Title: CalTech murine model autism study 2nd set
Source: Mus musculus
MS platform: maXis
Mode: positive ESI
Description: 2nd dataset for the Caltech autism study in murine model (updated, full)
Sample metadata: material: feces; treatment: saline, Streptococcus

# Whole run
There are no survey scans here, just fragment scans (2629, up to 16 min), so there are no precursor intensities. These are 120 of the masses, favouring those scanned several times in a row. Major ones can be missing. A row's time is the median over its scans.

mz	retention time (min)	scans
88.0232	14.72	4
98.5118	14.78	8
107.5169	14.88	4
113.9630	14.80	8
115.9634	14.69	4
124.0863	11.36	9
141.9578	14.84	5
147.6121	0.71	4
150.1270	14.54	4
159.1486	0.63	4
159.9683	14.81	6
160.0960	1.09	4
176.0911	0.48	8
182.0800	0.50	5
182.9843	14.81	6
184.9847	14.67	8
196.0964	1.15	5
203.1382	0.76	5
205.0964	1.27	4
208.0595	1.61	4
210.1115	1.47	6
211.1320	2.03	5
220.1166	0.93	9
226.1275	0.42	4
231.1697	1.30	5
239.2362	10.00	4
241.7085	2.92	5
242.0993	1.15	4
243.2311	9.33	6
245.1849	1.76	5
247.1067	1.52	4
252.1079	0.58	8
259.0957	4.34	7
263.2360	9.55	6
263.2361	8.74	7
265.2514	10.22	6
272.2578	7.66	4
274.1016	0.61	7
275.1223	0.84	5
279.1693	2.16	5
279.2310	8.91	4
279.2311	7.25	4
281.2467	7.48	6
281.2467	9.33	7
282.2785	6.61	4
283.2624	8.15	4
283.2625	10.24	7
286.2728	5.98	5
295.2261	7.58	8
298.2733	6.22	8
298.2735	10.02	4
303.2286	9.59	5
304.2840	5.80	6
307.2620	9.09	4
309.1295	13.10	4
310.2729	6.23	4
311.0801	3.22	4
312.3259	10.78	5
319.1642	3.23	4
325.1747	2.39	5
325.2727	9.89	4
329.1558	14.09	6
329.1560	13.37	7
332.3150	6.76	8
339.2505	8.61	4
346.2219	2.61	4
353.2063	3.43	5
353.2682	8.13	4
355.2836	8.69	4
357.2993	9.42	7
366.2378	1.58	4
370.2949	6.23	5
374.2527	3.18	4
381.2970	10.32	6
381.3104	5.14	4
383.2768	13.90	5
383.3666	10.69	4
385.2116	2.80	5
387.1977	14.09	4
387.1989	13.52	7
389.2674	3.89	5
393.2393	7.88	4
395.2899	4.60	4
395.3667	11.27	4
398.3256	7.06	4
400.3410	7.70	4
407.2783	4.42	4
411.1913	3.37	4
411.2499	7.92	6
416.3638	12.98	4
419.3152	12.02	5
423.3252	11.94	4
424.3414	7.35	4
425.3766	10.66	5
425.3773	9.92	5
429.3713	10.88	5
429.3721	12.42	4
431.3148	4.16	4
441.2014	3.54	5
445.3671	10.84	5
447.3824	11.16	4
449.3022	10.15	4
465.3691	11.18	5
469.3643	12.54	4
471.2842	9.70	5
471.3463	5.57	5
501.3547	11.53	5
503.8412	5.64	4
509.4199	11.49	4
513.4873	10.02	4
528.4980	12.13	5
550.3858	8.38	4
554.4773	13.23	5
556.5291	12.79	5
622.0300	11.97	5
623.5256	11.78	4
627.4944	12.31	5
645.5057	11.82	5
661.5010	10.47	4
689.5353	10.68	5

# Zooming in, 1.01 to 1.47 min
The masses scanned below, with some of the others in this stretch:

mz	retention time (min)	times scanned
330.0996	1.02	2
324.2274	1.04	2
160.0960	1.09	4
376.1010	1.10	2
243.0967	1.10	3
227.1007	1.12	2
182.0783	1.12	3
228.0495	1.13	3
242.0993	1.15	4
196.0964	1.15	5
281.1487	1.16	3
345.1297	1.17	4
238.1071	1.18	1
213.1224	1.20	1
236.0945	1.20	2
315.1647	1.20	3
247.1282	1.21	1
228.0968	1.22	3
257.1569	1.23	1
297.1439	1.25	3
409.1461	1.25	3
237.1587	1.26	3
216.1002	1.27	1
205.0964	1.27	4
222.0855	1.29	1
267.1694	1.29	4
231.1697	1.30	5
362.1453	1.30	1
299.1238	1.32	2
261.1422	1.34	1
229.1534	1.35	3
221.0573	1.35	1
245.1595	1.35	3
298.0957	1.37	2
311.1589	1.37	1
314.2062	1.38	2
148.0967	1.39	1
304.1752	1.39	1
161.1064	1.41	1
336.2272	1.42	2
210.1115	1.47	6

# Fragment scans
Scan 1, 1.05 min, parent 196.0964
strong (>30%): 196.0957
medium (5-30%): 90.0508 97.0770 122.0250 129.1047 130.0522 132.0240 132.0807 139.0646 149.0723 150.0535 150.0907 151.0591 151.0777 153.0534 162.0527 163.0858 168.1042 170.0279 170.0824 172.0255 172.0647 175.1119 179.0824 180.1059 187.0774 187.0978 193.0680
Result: C10H14NO3+; most likely C10H13NO3 as [M+H]+. No structure assigned.

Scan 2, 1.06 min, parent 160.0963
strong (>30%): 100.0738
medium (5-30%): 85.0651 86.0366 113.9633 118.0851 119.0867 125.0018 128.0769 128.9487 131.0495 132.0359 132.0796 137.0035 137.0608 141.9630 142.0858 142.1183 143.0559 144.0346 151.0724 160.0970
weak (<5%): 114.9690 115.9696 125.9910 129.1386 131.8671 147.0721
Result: C7H14NO3+; most likely C7H13NO3 as [M+H]+. No structure assigned. Much of the strong signal is not assigned to this ion.

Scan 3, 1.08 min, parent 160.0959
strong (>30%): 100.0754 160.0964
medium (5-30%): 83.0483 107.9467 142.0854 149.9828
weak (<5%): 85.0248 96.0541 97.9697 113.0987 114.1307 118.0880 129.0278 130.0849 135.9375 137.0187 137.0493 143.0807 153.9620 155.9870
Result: C7H14NO3+; most likely C7H13NO3 as [M+H]+. No structure assigned. A better scan would help confirm this. Estimated probability 0.83.
Possible structures for C7H13NO3 [M+H]+ (probability): C2:0 N-Acyl 5-aminovaleric acid, CC(=O)NCCCCC(=O)O, p=0.31 | other, p=0.69
Assigned peaks: 83.0483: C5H7O+ (C2H7NO2 lost) | 100.0754: C5H10NO+ (C2H4O2 lost) | 130.0849: C6H12NO2+ (CH2O lost) | 142.0854: C7H12NO2+ (H2O lost) | 160.0964: precursor

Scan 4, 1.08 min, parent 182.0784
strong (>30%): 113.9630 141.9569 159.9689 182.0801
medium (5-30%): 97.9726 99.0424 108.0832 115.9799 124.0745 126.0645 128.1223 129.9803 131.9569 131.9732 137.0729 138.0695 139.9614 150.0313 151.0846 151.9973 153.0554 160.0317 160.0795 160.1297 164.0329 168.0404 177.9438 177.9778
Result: Elutes with scan 2, and together they fit one molecule, C7H13NO3, as [M+H]+ there and [M+Na]+ here. Going by this scan only: Reads as inorganic or metal-containing ion. A better scan would help confirm this. Estimated probability 0.78.

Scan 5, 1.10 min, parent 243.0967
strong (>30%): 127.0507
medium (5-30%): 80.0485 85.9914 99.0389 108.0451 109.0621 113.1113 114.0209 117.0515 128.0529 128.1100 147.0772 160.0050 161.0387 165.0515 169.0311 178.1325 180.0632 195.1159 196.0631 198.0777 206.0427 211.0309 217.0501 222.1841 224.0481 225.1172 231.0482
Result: Best ion formula, uncertain: C10H15N2O5+. Estimated probability 0.87.
Possible structures for C10H14N2O5 [M+H]+ (probability): Thymidine, Cc1cn(C2CC(O)C(CO)O2)c(=O)[nH]c1=O, p=0.34 | other, p=0.66
Assigned peaks: 80.0485: C5H6N+ | 127.0507: C5H7N2O2+

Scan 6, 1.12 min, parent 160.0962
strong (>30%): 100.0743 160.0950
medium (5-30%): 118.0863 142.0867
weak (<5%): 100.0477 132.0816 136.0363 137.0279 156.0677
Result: Ion formula C7H14NO3+; adduct and structure open. A better scan would help confirm this.

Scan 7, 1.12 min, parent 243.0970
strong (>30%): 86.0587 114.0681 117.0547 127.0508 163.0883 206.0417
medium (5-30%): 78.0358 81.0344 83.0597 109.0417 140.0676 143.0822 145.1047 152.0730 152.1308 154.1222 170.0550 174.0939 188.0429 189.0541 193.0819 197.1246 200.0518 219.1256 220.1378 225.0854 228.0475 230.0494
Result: Best ion formula, uncertain: C10H15N2O5+. A better scan would help confirm this.

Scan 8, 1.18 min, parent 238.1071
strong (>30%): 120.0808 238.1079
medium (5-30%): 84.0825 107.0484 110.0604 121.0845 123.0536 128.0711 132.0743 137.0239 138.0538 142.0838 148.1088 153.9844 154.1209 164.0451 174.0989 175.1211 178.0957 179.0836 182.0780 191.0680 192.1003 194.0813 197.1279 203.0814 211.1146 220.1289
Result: C12H16NO4+; most likely C12H15NO4 as [M+H]+. No structure assigned. Estimated probability 0.83. Likely class: Carboxylic acids and derivatives.
Possible structures for C12H15NO4 [M+H]+ (probability): N-lactoyl-phenylalanine, CC(O)C(=O)NC(Cc1ccccc1)C(=O)O, p=0.07 | 2-[(2-methoxyacetyl)amino]-3-phenylpropanoic acid, COCC(=O)NC(Cc1ccccc1)C(=O)O, p=0.06 | 2-(ethoxycarbonylamino)-3-phenylpropanoic acid, CCOC(=O)NC(Cc1ccccc1)C(=O)O, p=0.05 | other, p=0.82
Assigned peaks: 107.0484: C7H7O+ | 110.0604: C6H8NO+ | 120.0808: C8H10N+ | 138.0538: C7H8NO2+ | 192.1003: C11H14NO2+ (CH2O2 lost) | 194.0813: C10H12NO3+ (C2H4O lost) | 238.1079: precursor

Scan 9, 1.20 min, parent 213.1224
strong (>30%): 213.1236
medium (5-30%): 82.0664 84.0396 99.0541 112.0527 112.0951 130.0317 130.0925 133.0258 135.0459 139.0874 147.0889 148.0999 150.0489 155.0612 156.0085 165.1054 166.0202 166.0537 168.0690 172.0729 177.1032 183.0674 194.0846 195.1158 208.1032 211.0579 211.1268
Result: Best ion formula, uncertain: C10H17N2O3+. This ion alone may not settle the call.

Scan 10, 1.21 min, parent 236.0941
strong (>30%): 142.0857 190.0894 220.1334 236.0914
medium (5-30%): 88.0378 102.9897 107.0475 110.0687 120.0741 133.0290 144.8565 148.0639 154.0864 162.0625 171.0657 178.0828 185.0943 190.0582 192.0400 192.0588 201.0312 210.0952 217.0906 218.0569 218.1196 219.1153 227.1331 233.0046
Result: Losses from the precursor: CH2O2 to 190.0894. Fragments with one fitting formula: 142.0857 C7H12NO2+.

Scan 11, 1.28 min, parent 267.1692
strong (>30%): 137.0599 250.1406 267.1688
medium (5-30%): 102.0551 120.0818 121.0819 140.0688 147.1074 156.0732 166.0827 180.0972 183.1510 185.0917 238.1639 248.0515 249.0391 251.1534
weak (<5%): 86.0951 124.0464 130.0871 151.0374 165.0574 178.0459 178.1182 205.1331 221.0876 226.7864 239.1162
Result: Best ion formula, uncertain: C14H23N2O3+.

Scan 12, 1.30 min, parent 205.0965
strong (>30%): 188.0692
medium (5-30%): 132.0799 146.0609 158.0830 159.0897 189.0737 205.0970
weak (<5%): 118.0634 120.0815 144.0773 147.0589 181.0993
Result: [M+H]+ of C11H12N2O2, probably Tryptophan, NC(Cc1c[nH]c2ccccc12)C(=O)O. A better scan would help confirm this. Estimated probability 0.87.
Possible structures for C11H12N2O2 [M+H]+ (probability): Tryptophan, NC(Cc1c[nH]c2ccccc12)C(=O)O, p=0.87 | other, p=0.13
Assigned peaks: 132.0799: C9H10N+ (C2H3NO2 lost) | 188.0692: C11H10NO2+ (NH3 lost) | 205.0970: precursor

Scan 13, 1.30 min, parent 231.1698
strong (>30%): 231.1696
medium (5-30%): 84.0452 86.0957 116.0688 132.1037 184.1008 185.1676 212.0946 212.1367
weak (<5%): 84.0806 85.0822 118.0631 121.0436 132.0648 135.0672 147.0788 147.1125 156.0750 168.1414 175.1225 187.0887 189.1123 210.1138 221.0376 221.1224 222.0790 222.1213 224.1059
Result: C11H23N2O3+; most likely C11H22N2O3 as [M+H]+. No structure assigned.

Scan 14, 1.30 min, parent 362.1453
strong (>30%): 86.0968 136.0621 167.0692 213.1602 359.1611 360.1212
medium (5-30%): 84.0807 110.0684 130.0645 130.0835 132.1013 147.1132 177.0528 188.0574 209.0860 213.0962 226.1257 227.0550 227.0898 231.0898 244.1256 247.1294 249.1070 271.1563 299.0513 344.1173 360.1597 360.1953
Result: Fragments with one fitting formula: 132.1013 C6H14NO2+, 130.0645 C9H8N+, 86.0968 C5H12N+, 84.0807 C5H10N+.

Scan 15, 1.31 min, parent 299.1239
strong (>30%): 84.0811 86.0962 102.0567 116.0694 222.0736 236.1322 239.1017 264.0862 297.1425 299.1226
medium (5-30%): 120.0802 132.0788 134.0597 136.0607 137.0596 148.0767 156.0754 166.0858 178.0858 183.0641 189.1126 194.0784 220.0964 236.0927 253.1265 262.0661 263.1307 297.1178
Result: Losses from the precursor: H2O + NH3 to 264.0862, C2H4O2 to 239.1017. Fragments with one fitting formula: 156.0754 C6H10N3O2+, 137.0596 C8H9O2+, 120.0802 C8H10N+, 116.0694 C5H10NO2+, 86.0962 C5H12N+, 84.0811 C5H10N+.

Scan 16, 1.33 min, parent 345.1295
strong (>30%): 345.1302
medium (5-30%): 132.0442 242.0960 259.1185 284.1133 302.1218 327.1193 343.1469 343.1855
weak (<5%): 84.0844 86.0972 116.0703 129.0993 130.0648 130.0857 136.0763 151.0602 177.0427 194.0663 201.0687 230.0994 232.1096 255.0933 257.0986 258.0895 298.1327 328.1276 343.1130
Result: Losses from the precursor: H2O to 327.1193. Fragments with one fitting formula: 130.0857 C6H12NO2+, 130.0648 C9H8N+, 116.0703 C5H10NO2+. Formula candidates: C15H25N2O3S2+ 0.32.

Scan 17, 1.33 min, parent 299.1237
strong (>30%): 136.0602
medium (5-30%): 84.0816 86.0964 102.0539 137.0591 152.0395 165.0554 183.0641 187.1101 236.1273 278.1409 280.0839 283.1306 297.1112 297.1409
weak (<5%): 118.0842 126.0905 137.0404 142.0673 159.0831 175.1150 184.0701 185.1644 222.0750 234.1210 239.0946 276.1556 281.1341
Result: Fragments with one fitting formula: 102.0539 C4H8NO2+, 86.0964 C5H12N+.

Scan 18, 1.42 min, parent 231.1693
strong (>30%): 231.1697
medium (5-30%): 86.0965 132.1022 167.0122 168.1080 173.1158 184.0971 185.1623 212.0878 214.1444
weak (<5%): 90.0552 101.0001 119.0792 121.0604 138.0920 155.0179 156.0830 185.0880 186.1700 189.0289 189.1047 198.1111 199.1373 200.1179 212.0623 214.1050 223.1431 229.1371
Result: Best ion formula, uncertain: C11H23N2O3+.

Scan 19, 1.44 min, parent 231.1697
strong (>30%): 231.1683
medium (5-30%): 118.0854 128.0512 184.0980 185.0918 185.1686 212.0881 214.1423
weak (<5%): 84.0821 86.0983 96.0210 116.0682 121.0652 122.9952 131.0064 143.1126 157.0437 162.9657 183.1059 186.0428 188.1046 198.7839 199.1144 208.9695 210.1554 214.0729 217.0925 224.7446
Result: Best ion formula, uncertain: C11H23N2O3+.

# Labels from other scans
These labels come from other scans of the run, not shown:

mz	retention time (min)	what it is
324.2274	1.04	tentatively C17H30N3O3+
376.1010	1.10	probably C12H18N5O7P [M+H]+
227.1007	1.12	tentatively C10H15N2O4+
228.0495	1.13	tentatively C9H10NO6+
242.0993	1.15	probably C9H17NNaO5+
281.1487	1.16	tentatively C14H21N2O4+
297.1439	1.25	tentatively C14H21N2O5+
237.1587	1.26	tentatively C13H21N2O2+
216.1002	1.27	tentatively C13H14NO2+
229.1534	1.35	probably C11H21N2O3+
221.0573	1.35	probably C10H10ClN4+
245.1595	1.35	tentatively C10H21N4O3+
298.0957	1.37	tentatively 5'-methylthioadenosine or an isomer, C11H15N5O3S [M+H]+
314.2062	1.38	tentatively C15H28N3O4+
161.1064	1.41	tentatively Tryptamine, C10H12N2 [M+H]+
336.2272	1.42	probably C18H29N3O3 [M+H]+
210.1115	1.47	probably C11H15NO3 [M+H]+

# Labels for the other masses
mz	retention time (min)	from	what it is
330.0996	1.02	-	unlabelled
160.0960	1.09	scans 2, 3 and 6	probably C7H13NO3 [M+H]+ (the spectrum may be mixed)
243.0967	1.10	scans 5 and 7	tentatively C10H15N2O5+
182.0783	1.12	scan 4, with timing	probably [M+Na]+ of the molecule that gives 160.0960 (C7H13NO3)
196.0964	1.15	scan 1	probably C10H13NO3 [M+H]+
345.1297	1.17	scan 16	unlabelled
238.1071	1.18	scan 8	probably C12H15NO4 [M+H]+
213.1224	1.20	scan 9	tentatively C10H17N2O3+
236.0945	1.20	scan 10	unlabelled
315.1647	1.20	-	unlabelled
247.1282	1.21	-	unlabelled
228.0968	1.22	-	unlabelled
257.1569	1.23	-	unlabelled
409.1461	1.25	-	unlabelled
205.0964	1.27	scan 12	likely Tryptophan, C11H12N2O2 [M+H]+
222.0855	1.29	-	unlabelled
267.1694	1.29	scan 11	tentatively C14H23N2O3+
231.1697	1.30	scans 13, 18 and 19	probably C11H22N2O3 [M+H]+
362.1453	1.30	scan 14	unlabelled
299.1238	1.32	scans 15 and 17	unlabelled
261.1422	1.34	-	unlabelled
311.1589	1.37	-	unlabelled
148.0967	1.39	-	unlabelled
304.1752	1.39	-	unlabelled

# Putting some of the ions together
- At 1.09 min, 2 masses probably come from one molecule, C7H13NO3: 160.0960 [M+H]+ and 182.0783 [M+Na]+.